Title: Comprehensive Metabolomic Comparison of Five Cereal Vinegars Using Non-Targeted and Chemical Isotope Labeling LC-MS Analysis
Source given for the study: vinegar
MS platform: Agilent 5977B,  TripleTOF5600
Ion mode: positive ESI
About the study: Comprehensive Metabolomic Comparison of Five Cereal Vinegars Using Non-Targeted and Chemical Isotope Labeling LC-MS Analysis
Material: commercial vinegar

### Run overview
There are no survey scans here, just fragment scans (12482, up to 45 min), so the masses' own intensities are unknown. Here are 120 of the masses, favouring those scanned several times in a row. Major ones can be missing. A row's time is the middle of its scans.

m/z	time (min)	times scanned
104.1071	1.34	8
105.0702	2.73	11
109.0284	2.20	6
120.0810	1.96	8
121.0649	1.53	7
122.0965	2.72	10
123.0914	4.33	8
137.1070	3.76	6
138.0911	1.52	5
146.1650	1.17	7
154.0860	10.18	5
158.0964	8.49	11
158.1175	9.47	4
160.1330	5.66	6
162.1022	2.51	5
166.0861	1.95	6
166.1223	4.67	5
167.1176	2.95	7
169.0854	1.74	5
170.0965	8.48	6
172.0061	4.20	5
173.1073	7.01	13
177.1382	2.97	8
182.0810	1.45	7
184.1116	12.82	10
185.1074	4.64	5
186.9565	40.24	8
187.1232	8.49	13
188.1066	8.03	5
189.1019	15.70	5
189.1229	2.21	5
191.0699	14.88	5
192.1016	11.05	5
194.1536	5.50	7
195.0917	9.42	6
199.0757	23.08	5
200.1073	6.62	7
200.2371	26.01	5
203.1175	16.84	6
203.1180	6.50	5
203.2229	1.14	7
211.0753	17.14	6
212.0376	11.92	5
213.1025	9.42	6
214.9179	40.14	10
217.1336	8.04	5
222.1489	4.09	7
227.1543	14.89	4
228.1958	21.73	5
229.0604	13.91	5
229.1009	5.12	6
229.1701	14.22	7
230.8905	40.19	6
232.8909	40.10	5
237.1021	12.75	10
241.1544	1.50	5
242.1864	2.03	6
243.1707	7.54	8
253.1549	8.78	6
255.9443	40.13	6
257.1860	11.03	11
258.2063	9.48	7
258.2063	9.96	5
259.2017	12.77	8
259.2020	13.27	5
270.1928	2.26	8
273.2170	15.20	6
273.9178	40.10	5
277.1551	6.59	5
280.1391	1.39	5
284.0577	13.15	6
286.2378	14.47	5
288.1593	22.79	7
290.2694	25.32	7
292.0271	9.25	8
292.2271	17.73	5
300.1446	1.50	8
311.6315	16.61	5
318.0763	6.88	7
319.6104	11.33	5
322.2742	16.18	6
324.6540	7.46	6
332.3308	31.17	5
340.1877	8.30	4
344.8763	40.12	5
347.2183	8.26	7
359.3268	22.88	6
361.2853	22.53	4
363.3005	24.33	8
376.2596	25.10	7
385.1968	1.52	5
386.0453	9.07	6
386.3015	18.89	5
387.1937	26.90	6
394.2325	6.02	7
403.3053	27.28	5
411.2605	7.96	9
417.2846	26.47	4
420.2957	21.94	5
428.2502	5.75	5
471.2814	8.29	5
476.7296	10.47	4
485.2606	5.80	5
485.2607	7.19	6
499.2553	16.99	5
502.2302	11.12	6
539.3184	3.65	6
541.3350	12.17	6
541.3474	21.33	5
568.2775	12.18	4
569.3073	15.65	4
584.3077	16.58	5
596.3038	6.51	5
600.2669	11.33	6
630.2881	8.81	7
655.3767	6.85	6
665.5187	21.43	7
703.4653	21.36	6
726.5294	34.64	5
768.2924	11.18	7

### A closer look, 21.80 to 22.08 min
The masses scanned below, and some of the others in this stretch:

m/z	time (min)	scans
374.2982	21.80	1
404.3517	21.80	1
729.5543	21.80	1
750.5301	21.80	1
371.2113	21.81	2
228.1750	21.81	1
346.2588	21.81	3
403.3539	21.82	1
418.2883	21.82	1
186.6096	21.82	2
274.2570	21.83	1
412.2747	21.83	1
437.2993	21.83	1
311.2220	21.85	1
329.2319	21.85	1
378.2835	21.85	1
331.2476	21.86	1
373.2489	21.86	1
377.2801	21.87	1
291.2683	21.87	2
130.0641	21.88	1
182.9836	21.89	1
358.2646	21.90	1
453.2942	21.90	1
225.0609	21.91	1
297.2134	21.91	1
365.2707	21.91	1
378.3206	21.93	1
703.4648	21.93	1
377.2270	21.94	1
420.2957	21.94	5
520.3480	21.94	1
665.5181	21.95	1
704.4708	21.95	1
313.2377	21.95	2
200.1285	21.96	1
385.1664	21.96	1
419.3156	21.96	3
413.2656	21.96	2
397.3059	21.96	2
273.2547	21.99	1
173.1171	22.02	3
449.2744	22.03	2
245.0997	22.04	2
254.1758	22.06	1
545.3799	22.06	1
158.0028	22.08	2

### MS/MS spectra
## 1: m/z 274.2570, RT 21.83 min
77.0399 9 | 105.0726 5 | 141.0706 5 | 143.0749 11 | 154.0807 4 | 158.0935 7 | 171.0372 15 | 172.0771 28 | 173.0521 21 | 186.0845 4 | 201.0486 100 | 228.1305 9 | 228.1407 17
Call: No confident match or formula.

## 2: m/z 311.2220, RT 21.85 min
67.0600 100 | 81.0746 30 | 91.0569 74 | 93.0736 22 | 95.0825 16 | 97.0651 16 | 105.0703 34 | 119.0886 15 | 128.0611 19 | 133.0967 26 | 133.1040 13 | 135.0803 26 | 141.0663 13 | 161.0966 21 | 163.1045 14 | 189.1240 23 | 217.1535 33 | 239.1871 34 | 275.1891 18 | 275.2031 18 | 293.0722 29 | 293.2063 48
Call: Likely formula C18H30O4 ([M+H]+, ion C18H31O4+). Some main peaks are unassigned, so the spectrum may be mixed.

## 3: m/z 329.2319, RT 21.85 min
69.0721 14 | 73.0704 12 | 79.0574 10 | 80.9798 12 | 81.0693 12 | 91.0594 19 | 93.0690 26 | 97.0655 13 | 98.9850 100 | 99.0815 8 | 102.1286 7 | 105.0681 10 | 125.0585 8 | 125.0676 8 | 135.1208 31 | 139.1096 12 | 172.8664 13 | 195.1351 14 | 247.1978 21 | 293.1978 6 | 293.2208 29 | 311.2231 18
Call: Best ion formula, uncertain: C18H33O5+. This ion alone may not settle the call. Some main peaks are unassigned, so the spectrum may be mixed.

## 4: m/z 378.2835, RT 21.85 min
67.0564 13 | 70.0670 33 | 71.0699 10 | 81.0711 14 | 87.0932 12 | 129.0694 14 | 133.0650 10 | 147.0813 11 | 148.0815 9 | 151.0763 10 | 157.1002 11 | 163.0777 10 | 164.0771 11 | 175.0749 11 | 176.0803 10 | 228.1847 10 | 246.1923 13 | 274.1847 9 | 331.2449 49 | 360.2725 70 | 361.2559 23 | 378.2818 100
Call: Ion formula C22H37N2O3+; adduct and structure open. What was isolated is the M+1 isotope of that ion.

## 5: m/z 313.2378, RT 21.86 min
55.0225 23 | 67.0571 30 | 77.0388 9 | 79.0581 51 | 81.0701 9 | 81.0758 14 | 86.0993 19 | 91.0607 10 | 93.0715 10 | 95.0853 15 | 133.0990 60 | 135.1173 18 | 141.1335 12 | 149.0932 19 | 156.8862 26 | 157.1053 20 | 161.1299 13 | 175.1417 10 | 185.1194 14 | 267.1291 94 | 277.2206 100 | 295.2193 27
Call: Likely formula C18H32O4 ([M+H]+, ion C18H33O4+). Some main peaks are unassigned, so the spectrum may be mixed.

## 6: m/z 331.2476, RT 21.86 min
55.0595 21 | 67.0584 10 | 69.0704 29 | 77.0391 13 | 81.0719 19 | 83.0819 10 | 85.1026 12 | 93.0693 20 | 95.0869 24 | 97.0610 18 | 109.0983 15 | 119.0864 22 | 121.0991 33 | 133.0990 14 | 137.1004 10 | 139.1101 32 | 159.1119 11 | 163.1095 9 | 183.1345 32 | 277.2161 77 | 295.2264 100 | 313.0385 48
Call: Best ion formula, uncertain: C18H35O5+. (p = 0.85).
Peak formulas, by exact mass:
69.0704 C5H9+
77.0391 C6H5+
93.0693 C7H9+
95.0869 C7H11+
119.0864 C9H11+
277.2161 C18H29O2+ loss of 3 H2O
295.2264 C18H31O3+ loss of 2 H2O

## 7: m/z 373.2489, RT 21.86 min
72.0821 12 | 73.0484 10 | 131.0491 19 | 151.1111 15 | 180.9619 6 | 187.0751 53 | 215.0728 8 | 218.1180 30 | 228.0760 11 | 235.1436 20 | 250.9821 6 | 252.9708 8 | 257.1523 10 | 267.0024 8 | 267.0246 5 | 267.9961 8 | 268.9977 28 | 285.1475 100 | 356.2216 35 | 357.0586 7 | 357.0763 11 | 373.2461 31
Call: Likely formula C22H32N2O3 ([M+H]+, ion C22H33N2O3+). (p = 0.82).
Peak formulas, by exact mass:
72.0821 C4H10N+
131.0491 C9H7O+
151.1111 C10H15O+
187.0751 C12H11O2+
218.1180 C13H16NO2+
235.1436 C13H19N2O2+
285.1475 C18H21O3+ loss of C4H12N2
356.2216 C22H30NO3+ loss of NH3
373.2461 C22H33N2O3+ (precursor)

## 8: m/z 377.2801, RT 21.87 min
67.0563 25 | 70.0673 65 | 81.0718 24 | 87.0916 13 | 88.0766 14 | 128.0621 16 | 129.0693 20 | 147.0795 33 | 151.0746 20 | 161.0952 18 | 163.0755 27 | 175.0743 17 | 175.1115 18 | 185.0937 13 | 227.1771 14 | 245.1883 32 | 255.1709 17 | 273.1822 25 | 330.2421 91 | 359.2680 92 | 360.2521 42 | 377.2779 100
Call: Ion formula C22H37N2O3+; adduct and structure open. (p = 0.99).
Peak formulas, by exact mass:
87.0916 C4H11N2+
88.0766 C4H10NO+
128.0621 C10H8+•
129.0693 C10H9+
163.0755 C10H11O2+
175.1115 C12H15O+
185.0937 C8H13N2O3+
227.1771 C12H23N2O2+
245.1883 C12H25N2O3+
255.1709 C13H23N2O3+
330.2421 C21H32NO2+ loss of CH5NO
359.2680 C22H35N2O2+ loss of H2O
360.2521 C22H34NO3+ loss of NH3
377.2779 C22H37N2O3+ (precursor)

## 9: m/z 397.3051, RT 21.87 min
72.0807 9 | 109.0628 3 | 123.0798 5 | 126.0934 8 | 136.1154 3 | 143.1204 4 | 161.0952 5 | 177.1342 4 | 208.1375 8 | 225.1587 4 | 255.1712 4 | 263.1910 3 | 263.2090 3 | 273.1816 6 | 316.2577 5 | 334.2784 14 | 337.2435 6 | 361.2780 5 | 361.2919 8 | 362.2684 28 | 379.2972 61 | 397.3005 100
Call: Neutral losses: H2O to 379.2972, H2O + NH3 to 362.2684. Tentative formulas, best first: C22H41N2O4+, score 0.91. Top candidate: [M+H]+ of C22H40N2O4. Assuming C22H41N2O4+: assigned product ions: 379.2972 C22H39N2O3+, 362.2684 C22H36NO3+, 273.1816 C13H25N2O4+, 255.1712 C13H23N2O3+, 123.0798 C8H11O+, 72.0807 C4H10N+.

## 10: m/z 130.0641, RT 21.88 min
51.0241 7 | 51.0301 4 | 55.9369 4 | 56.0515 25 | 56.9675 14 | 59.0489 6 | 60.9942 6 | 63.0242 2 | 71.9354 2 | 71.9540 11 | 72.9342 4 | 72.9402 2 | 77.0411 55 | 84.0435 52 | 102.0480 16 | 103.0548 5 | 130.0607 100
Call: Fragments with one fitting formula: 103.0548 C8H7+, 59.0489 C3H7O+, 51.0241 C4H3+.

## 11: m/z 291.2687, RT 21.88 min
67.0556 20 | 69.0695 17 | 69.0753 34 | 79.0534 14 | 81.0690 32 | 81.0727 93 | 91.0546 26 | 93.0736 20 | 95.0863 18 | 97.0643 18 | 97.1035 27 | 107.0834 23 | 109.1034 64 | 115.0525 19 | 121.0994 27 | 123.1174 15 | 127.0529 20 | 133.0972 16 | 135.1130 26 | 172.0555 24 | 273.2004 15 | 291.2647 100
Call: Fragments with one fitting formula: 123.1174 C9H15+, 95.0863 C7H11+, 91.0546 C7H7+, 69.0695 C5H9+, 67.0556 C5H7+.

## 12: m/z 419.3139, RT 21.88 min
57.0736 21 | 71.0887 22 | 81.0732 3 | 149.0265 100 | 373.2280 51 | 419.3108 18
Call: Ion formula C26H43O4+; adduct and structure open. Some main peaks are unassigned, so the spectrum may be mixed.

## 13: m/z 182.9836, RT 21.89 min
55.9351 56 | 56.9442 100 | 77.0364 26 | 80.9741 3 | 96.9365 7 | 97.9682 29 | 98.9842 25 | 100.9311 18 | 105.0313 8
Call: Likely inorganic or metal-containing ion. (p = 0.80)

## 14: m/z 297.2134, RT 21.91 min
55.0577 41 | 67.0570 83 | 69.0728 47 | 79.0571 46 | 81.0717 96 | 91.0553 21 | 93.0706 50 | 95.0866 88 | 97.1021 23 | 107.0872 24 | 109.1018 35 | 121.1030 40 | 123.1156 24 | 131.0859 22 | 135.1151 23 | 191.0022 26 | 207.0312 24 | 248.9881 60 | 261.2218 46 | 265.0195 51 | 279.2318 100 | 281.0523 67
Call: Fragments with one fitting formula: 97.1021 C7H13+, 95.0866 C7H11+, 93.0706 C7H9+, 91.0553 C7H7+.

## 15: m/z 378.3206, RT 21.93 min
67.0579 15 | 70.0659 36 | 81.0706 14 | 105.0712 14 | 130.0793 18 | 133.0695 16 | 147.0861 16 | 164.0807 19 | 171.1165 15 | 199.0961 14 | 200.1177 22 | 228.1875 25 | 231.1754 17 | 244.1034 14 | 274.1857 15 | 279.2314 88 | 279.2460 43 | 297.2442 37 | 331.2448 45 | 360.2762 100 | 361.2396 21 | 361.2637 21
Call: Fragments with one fitting formula: 105.0712 C8H9+, 81.0706 C6H9+, 70.0659 C4H8N+.

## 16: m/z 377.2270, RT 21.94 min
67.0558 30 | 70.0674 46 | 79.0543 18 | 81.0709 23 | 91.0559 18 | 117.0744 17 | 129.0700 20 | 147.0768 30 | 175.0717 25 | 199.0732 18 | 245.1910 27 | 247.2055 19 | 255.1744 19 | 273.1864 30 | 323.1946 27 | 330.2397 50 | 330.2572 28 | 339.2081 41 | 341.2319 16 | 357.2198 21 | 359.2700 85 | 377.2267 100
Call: Neutral losses: 3 H2O to 323.1946. Fragments with one fitting formula: 129.0700 C10H9+, 81.0709 C6H9+, 79.0543 C6H7+.

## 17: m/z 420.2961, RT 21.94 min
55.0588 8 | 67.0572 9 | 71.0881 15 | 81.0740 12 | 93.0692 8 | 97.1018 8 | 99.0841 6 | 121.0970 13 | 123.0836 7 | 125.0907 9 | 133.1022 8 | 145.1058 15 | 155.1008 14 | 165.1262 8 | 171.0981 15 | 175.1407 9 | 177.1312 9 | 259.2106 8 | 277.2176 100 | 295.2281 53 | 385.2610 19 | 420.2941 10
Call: Neutral losses: H2O + NH3 to 385.2610. Fragments with one fitting formula: 133.1022 C10H13+, 121.0970 C4H13N2O2+, 97.1018 C7H13+.

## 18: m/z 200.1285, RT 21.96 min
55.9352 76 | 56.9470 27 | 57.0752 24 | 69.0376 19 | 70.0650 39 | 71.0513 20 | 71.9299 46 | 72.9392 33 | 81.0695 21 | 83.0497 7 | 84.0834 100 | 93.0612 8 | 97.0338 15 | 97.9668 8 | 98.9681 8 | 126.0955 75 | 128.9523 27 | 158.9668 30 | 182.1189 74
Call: Neutral losses: H2O to 182.1189. Fragments with one fitting formula: 70.0650 C4H8N+.

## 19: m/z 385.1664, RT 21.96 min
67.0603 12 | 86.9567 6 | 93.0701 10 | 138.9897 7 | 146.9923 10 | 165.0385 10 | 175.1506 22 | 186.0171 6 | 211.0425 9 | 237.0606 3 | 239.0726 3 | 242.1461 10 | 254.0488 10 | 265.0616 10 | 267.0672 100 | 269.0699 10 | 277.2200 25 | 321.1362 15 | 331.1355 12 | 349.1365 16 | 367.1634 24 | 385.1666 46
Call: Neutral losses: 3 H2O to 331.1355. Fragments with one fitting formula: 93.0701 C7H9+.

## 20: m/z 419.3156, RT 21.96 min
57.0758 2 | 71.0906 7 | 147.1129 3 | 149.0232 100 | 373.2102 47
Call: [M+H]+ of C26H42O4; a weak lead is Diisononyl phthalate, CC(C)CCCCCCOC(=O)c1ccccc1C(=O)OCCCCCCC(C)C or something close to it. (p = 0.64). Likely class: Benzene and substituted derivatives.
Peak formulas, by exact mass:
149.0232 C8H5O3+
Structure candidates for C26H42O4 [M+H]+, most likely first:
Diisononyl phthalate, CC(C)CCCCCCOC(=O)c1ccccc1C(=O)OCCCCCCC(C)C, p=26%
Octyl decyl phthalate, CCCCCCCCCCOC(=O)c1ccccc1C(=O)OCCCCCCCC, p=5%
Dinonyl phthalate, CCCCCCCCCOC(=O)c1ccccc1C(=O)OCCCCCCCCC, p=3%
none of these, p=66%

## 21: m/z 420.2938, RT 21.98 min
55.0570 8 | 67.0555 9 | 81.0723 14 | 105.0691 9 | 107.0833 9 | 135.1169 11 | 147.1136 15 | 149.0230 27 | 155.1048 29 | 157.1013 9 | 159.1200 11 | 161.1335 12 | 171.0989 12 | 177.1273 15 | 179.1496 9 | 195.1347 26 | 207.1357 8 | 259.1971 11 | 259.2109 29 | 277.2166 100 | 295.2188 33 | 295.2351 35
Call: Fragments with one fitting formula: 161.1335 C12H17+, 157.1013 C12H13+, 135.1169 C10H15+, 67.0555 C5H7+.

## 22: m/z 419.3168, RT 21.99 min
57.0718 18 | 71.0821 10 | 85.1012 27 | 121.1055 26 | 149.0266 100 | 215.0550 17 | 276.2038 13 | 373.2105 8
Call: Best ion formula, uncertain: C26H43O4+. This scan alone may not settle the call.

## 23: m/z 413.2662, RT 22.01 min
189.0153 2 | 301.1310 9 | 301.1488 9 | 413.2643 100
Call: Likely formula C24H38O4 ([M+Na]+, ion C24H38NaO4+).

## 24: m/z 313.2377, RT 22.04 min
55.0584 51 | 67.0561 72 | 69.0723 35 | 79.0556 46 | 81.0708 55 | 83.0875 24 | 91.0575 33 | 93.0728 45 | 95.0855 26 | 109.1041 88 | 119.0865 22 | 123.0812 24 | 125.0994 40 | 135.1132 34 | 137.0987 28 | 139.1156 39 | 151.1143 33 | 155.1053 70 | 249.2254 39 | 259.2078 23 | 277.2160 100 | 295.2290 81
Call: Ion formula C18H33O4+; adduct and structure open. This scan alone may not settle the call. Some main peaks are unassigned, so the spectrum may be mixed.

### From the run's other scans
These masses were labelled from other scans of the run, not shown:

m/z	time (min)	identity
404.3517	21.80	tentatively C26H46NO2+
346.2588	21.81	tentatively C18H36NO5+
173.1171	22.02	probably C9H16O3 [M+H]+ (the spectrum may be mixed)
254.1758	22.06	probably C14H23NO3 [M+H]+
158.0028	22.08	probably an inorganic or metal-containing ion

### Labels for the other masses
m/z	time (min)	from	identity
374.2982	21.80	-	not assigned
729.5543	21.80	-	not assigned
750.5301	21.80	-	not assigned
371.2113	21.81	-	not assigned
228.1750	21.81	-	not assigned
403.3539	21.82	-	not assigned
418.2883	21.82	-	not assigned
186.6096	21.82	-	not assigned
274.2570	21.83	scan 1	not assigned
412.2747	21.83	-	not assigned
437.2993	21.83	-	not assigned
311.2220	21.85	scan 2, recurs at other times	probably C18H30O4 [M+H]+ (the spectrum may be mixed) (perhaps background, or a peak's tail)
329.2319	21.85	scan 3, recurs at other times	tentatively C18H33O5+ (the spectrum may be mixed) (perhaps background, or a peak's tail)
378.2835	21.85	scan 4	perhaps an isotope peak of C22H37N2O3+
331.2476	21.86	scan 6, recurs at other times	tentatively C18H35O5+ (perhaps background, or a peak's tail)
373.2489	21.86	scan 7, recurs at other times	probably C22H32N2O3 [M+H]+ (perhaps background, or a peak's tail)
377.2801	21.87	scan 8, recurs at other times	C22H37N2O3+ (perhaps background, or a peak's tail)
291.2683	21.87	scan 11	not assigned
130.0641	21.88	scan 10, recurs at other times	not assigned (perhaps background, or a peak's tail)
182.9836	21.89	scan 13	probably an inorganic or metal-containing ion
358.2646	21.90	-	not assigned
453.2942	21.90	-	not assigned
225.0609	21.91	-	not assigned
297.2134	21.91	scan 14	not assigned
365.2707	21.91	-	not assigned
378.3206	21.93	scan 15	not assigned
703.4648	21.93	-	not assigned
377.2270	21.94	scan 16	not assigned
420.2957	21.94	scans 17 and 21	not assigned
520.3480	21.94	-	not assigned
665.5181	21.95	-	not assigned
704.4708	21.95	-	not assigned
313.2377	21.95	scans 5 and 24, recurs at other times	probably C18H32O4 [M+H]+ (the spectrum may be mixed) (perhaps background, or a peak's tail)
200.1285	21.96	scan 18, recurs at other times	not assigned (perhaps background, or a peak's tail)
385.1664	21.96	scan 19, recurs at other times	not assigned (perhaps background, or a peak's tail)
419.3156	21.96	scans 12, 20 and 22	tentatively Diisononyl phthalate or an isomer, C26H42O4 [M+H]+, usually a lab contaminant
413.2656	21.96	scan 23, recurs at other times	probably C24H38O4 [M+Na]+ (perhaps background, or a peak's tail)
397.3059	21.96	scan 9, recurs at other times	not assigned (perhaps background, or a peak's tail)
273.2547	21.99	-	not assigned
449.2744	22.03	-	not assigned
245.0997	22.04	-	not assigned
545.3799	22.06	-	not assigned